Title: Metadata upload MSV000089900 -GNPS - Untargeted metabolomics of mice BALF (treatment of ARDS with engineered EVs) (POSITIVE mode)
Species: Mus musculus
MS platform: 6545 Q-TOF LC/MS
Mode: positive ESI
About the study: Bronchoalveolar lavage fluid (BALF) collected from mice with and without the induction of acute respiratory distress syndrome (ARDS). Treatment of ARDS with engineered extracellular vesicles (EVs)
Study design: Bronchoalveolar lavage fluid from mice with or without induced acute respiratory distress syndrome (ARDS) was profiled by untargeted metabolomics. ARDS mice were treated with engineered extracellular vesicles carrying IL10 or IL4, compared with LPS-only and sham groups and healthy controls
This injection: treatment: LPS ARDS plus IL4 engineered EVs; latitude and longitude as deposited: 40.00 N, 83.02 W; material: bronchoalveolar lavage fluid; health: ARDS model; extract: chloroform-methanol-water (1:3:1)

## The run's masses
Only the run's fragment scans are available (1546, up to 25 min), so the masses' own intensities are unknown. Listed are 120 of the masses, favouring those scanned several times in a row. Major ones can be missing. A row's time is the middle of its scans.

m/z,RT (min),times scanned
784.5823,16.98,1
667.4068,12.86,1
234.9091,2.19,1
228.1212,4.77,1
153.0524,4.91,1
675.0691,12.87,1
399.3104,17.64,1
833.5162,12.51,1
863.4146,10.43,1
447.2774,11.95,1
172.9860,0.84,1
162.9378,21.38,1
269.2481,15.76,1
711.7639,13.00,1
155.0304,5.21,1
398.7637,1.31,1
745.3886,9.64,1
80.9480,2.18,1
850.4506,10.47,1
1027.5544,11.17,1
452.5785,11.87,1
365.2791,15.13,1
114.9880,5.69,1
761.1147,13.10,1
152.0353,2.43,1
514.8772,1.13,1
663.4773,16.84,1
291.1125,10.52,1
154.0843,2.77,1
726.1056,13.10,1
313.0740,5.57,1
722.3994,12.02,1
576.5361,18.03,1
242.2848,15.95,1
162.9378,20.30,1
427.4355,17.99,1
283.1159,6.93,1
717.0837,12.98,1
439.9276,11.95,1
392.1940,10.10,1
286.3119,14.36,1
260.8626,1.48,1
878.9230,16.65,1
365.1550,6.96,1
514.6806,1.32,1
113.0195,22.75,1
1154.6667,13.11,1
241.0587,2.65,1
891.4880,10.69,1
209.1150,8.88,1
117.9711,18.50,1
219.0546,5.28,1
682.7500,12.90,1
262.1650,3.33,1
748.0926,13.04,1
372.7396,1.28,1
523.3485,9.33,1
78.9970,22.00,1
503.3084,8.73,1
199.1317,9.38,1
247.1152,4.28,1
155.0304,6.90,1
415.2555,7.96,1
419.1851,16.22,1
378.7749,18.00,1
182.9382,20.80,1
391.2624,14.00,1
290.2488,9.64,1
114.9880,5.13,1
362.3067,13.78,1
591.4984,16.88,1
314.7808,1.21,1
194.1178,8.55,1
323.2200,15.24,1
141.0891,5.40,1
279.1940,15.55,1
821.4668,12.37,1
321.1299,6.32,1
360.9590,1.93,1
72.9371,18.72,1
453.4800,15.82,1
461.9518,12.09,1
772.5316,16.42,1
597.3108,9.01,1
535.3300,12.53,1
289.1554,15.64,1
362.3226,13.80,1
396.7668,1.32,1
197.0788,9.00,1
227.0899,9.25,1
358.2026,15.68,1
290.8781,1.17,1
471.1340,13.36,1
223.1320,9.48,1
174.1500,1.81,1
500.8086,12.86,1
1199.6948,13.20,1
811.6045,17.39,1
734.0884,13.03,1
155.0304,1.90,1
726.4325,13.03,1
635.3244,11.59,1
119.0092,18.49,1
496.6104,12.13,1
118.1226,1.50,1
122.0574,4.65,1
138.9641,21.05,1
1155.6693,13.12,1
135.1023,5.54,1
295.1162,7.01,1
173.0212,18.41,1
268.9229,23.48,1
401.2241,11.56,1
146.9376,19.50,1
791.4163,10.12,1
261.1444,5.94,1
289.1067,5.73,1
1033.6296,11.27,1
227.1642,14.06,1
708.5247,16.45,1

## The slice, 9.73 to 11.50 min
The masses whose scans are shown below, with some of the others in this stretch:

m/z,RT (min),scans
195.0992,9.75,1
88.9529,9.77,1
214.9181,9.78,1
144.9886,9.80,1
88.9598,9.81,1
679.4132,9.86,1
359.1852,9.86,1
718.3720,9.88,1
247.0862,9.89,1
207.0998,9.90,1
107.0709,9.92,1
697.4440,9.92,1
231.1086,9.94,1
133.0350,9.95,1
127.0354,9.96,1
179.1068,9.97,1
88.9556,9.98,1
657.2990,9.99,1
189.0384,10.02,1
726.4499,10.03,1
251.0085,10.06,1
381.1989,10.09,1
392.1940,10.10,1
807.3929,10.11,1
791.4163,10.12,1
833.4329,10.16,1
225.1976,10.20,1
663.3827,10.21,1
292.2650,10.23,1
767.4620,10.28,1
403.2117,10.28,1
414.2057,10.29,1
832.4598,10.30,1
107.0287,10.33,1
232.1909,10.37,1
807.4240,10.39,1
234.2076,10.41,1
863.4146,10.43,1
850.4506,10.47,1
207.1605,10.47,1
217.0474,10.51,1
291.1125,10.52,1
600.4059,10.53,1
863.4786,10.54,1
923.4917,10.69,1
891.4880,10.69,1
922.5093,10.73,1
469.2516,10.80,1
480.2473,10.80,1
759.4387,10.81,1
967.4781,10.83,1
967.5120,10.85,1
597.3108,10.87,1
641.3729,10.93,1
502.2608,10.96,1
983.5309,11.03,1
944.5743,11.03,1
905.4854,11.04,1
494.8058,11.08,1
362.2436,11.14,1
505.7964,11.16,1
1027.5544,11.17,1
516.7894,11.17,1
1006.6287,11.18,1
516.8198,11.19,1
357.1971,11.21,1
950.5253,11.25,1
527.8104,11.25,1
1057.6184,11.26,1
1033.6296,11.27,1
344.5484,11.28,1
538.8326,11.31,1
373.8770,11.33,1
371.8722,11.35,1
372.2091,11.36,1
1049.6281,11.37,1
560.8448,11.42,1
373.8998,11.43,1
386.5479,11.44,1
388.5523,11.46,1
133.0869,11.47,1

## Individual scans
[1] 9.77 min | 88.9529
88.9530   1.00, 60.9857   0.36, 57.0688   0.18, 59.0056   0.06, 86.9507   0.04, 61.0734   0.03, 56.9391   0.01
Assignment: Likely inorganic or metal-containing ion.

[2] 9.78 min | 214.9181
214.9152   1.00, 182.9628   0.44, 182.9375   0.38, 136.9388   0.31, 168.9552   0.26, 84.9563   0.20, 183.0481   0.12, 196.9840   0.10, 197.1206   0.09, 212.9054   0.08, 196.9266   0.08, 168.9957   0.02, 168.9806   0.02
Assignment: Likely inorganic or metal-containing ion. This scan alone may not settle the call.

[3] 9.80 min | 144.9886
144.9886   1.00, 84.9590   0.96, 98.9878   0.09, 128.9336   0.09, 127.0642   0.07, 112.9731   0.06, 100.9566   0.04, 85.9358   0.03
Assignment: Likely inorganic or metal-containing ion.

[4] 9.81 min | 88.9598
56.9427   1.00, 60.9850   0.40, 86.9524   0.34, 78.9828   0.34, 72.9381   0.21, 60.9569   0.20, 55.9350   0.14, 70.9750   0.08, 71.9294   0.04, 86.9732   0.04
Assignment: Likely inorganic or metal-containing ion.

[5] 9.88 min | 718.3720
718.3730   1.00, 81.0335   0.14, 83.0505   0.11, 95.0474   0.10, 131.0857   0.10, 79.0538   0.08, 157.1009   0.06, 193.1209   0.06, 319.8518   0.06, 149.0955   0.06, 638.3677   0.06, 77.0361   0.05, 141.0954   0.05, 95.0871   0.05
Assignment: Formula: undetermined. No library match.

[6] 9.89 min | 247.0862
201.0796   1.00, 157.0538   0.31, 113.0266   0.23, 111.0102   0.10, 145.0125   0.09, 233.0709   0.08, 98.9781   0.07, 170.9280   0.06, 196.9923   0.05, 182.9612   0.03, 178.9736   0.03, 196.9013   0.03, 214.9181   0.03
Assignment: Probably not a sample metabolite as such: calcium adduct ion, CaC9H19O5+.

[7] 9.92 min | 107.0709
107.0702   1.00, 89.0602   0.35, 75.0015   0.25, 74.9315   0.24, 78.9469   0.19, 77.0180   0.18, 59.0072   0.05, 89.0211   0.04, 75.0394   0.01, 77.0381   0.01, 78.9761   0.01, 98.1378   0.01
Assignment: [M+H]+ of C4H10O3, probably Diethylene glycol, OCCOCCO.

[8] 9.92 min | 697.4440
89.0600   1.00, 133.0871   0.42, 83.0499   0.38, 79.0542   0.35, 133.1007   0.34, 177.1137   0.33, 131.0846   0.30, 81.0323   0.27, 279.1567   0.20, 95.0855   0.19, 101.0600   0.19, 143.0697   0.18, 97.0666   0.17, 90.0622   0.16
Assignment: Formula: undetermined. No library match.

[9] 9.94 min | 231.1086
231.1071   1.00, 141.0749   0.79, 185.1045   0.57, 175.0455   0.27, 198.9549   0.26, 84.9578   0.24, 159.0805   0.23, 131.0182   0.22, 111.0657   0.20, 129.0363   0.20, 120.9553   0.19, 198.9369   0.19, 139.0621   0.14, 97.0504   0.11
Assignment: Precursor loses C4H8 to 175.0455. Formula: undetermined. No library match.

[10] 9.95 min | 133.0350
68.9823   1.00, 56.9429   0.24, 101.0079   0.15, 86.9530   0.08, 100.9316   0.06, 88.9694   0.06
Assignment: Probably not a sample metabolite as such: magnesium adduct ion, MgC3H9O4+.

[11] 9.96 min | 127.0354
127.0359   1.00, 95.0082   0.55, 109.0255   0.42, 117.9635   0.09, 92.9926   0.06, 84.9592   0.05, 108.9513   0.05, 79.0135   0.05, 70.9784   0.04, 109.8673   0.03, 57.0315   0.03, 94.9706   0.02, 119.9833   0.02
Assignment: Precursor loses H2O to 109.0255, CH4O to 95.0082. Formula: undetermined. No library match.

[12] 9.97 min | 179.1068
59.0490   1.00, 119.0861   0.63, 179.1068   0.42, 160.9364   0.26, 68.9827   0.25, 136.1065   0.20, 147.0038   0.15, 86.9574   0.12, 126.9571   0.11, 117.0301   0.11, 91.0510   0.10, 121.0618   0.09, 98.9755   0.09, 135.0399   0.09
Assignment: C11H15O2+; most likely C11H14O2 as [M+H]+. No structure assigned.
Annotated peaks:
179.1068: C11H15O2+ precursor
119.0861: C9H11+
59.0490: C3H7O+

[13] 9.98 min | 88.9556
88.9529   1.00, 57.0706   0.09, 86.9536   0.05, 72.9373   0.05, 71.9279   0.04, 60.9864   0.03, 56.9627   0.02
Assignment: Likely inorganic or metal-containing ion.

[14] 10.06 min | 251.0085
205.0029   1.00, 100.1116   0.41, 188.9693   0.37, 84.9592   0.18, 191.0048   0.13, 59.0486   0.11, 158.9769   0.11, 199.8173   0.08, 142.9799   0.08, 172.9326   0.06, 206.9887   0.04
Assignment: Likely inorganic or metal-containing ion. This scan alone may not settle the call.

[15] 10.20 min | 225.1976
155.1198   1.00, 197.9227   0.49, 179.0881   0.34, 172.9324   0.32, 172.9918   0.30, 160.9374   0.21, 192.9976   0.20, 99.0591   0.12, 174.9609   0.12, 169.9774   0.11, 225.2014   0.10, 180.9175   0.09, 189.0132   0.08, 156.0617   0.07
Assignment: Tentative composition C13H25N2O+. This scan alone may not settle the call. Much of the strong signal is not assigned to this ion.

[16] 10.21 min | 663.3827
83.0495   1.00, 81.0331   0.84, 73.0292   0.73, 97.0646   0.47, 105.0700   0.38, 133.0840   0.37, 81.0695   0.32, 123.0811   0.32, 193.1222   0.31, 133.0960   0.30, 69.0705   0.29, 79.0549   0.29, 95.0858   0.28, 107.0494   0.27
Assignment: Formula: undetermined. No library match.

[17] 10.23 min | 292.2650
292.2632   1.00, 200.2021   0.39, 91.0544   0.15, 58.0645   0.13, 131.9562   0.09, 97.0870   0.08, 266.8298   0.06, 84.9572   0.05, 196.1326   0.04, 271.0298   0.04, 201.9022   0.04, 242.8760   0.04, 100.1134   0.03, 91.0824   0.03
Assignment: C19H34NO+; most likely C19H33NO as [M+H]+. No structure assigned.
Annotated peaks:
292.2632: C19H34NO+ precursor
200.2021: C12H26NO+
100.1134: C6H14N+
91.0544: C7H7+
58.0645: C3H8N+

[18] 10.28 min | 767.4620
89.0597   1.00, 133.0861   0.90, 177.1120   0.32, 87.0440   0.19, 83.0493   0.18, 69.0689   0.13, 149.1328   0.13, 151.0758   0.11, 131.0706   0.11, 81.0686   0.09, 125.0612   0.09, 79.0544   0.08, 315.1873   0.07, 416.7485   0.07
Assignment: [M+H]+ of C34H70O18, probably HO-PEG17-OH, OCCOCCOCCOCCOCCOCCOCCOCCOCCOCCOCCOCCOCCOCCOCCOCCOCCO. This scan alone may not settle the call.
Annotated peaks:
177.1120: C8H17O4+ from *CCOCCOCCOCCO
151.0758: C9H11O2+
149.1328: C11H17+
133.0861: C6H13O3+ from *CCOCCOCCO
131.0706: C6H11O3+
89.0597: C4H9O2+ from *CCOCCO
87.0440: C4H7O2+
83.0493: C5H7O+
79.0544: C6H7+
Chance of each structure for C34H70O18 [M+H]+:
HO-PEG17-OH, OCCOCCOCCOCCOCCOCCOCCOCCOCCOCCOCCOCCOCCOCCOCCOCCOCCO (0.73)
none of these (0.27)

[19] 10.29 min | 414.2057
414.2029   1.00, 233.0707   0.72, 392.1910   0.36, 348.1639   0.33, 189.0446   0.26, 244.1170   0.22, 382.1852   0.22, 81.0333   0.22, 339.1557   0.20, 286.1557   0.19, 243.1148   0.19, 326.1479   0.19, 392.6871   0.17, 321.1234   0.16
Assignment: Formula: undetermined. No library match.

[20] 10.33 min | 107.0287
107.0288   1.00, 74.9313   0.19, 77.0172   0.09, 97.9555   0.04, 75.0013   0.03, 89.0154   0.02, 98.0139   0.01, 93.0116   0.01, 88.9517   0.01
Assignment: Precursor loses CH2O to 77.0172, CH4O to 75.0013. Formula: undetermined. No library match.

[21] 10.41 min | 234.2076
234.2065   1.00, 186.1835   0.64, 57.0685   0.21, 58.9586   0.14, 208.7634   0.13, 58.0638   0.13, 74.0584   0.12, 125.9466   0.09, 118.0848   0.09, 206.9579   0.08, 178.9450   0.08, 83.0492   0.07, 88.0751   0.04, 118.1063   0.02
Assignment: Ion formula C12H28NO3+; adduct and structure open. This scan alone may not settle the call.

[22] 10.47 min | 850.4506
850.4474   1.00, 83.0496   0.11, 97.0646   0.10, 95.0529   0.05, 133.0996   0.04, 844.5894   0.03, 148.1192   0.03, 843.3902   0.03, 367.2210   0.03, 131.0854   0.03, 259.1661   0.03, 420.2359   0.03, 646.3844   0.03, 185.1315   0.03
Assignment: Formula: undetermined. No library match.

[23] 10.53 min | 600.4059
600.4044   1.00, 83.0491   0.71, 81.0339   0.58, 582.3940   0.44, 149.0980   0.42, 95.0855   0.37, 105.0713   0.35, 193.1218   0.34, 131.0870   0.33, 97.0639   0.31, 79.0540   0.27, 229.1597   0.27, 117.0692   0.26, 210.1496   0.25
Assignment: Precursor loses H2O to 582.3940. Formula: undetermined. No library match.

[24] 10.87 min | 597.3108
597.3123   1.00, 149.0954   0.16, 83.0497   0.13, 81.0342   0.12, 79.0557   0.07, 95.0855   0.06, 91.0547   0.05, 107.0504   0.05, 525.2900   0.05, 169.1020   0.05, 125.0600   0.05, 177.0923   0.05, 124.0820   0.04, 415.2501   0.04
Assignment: Formula: undetermined. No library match.

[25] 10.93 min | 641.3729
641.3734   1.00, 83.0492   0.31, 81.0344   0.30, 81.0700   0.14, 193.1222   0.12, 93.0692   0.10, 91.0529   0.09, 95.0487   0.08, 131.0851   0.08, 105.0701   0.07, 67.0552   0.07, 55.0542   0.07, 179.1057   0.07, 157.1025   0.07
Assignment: Formula: undetermined. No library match.

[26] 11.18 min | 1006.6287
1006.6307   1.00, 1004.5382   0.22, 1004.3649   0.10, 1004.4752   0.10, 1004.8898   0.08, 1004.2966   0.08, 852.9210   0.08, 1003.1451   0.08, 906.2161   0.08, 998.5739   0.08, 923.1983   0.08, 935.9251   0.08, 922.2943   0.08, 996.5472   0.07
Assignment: Tentative composition C44H94NO23+. The selected precursor is its M+2 isotope peak.

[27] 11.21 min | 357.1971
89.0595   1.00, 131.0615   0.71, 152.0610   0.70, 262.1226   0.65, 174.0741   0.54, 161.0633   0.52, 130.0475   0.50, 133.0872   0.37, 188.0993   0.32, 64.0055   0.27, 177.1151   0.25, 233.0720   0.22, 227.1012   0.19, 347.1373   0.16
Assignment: Formula: undetermined. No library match.

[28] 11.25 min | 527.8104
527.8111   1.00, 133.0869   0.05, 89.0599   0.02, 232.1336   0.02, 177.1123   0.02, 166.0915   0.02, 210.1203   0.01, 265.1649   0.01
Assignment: Formula: undetermined. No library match.

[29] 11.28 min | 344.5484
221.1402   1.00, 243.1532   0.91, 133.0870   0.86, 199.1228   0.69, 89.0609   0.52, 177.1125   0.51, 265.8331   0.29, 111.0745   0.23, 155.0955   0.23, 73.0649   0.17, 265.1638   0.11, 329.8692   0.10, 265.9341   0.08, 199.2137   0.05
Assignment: Formula: undetermined. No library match.

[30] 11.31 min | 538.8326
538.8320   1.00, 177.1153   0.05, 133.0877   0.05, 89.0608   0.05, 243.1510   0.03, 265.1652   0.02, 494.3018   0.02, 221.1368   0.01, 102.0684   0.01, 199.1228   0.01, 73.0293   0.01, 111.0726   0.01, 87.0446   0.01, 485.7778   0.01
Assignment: Formula: undetermined. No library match.

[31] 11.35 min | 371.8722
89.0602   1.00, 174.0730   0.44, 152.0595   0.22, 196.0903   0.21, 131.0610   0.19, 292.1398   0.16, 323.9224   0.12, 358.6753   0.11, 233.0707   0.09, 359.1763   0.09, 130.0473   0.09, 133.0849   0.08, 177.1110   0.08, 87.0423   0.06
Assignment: Formula: undetermined. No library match.

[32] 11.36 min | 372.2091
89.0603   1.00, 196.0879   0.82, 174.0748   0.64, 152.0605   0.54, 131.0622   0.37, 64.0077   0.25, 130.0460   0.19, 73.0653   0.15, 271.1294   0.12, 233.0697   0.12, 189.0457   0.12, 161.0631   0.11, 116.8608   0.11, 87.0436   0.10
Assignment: Formula: undetermined. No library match.

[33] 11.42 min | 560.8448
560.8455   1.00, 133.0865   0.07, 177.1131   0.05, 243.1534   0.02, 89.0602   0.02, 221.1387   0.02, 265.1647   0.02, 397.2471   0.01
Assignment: Formula: undetermined. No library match.

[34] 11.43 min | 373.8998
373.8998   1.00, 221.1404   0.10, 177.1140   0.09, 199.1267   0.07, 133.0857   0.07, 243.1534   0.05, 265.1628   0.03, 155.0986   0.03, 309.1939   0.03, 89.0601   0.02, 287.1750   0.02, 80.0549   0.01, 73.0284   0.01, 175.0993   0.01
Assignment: Formula: undetermined. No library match.

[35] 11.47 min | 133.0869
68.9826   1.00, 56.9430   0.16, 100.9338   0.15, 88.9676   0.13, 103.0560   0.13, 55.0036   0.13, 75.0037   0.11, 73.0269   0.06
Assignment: Tentative composition C6H13O3+. This scan alone may not settle the call. Much of the strong signal is not assigned to this ion.

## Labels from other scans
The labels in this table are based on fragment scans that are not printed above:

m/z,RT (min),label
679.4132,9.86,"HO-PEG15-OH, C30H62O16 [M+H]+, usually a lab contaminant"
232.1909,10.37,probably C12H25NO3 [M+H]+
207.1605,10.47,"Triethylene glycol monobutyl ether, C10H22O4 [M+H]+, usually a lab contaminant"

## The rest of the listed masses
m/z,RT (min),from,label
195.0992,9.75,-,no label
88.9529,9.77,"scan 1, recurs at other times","probably an inorganic or metal-containing ion (perhaps background, or a peak's tail)"
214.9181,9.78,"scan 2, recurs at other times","probably an inorganic or metal-containing ion (perhaps background, or a peak's tail)"
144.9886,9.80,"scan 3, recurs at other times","probably an inorganic or metal-containing ion (perhaps background, or a peak's tail)"
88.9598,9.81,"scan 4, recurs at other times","probably an inorganic or metal-containing ion (perhaps background, or a peak's tail)"
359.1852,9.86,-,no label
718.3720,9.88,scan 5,no label
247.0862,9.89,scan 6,probably a calcium adduct ion
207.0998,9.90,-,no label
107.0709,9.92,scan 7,"likely Diethylene glycol, C4H10O3 [M+H]+, usually a lab contaminant"
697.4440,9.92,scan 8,no label
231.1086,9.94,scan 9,no label
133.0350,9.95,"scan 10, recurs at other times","probably a magnesium adduct ion (perhaps background, or a peak's tail)"
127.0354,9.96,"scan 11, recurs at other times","no label (perhaps background, or a peak's tail)"
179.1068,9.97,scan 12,probably C11H14O2 [M+H]+
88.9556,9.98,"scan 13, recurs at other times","probably an inorganic or metal-containing ion (perhaps background, or a peak's tail)"
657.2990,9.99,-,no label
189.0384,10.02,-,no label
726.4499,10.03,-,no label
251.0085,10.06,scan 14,probably an inorganic or metal-containing ion
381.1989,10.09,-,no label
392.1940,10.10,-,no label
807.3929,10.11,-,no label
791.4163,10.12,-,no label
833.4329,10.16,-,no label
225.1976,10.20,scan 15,tentatively C13H25N2O+ (the spectrum may be mixed)
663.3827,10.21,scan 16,no label
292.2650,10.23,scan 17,probably C19H33NO [M+H]+
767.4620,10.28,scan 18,"likely HO-PEG17-OH, C34H70O18 [M+H]+, usually a lab contaminant"
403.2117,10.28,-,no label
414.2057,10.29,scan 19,no label
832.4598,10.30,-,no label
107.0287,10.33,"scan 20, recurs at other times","no label (perhaps background, or a peak's tail)"
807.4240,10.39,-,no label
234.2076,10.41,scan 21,probably C12H28NO3+
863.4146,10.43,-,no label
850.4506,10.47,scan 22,no label
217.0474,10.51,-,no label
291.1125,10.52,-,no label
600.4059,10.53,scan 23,no label
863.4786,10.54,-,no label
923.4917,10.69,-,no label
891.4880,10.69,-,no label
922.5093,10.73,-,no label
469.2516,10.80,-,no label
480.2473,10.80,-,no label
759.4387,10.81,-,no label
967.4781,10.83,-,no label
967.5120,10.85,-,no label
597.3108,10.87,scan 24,no label
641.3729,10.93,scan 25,no label
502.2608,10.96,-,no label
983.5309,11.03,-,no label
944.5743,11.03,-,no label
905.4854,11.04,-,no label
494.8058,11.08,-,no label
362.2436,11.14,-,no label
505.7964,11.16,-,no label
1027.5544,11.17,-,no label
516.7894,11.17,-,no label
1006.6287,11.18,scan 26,perhaps an isotope peak of C44H94NO23+
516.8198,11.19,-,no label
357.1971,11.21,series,"probably an ethoxylated polymer, in a series with steps of C2H4O"
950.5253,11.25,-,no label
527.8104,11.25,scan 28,no label
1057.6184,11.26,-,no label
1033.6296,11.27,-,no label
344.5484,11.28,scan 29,no label
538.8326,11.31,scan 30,no label
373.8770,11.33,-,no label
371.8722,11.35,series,"probably an ethoxylated polymer, in a series with steps of C2H4O"
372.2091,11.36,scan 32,no label
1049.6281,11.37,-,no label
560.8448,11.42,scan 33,no label
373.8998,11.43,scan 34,no label
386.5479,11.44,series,"probably an ethoxylated polymer, in a series with steps of C2H4O"
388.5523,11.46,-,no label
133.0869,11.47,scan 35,tentatively C6H13O3+ (the spectrum may be mixed)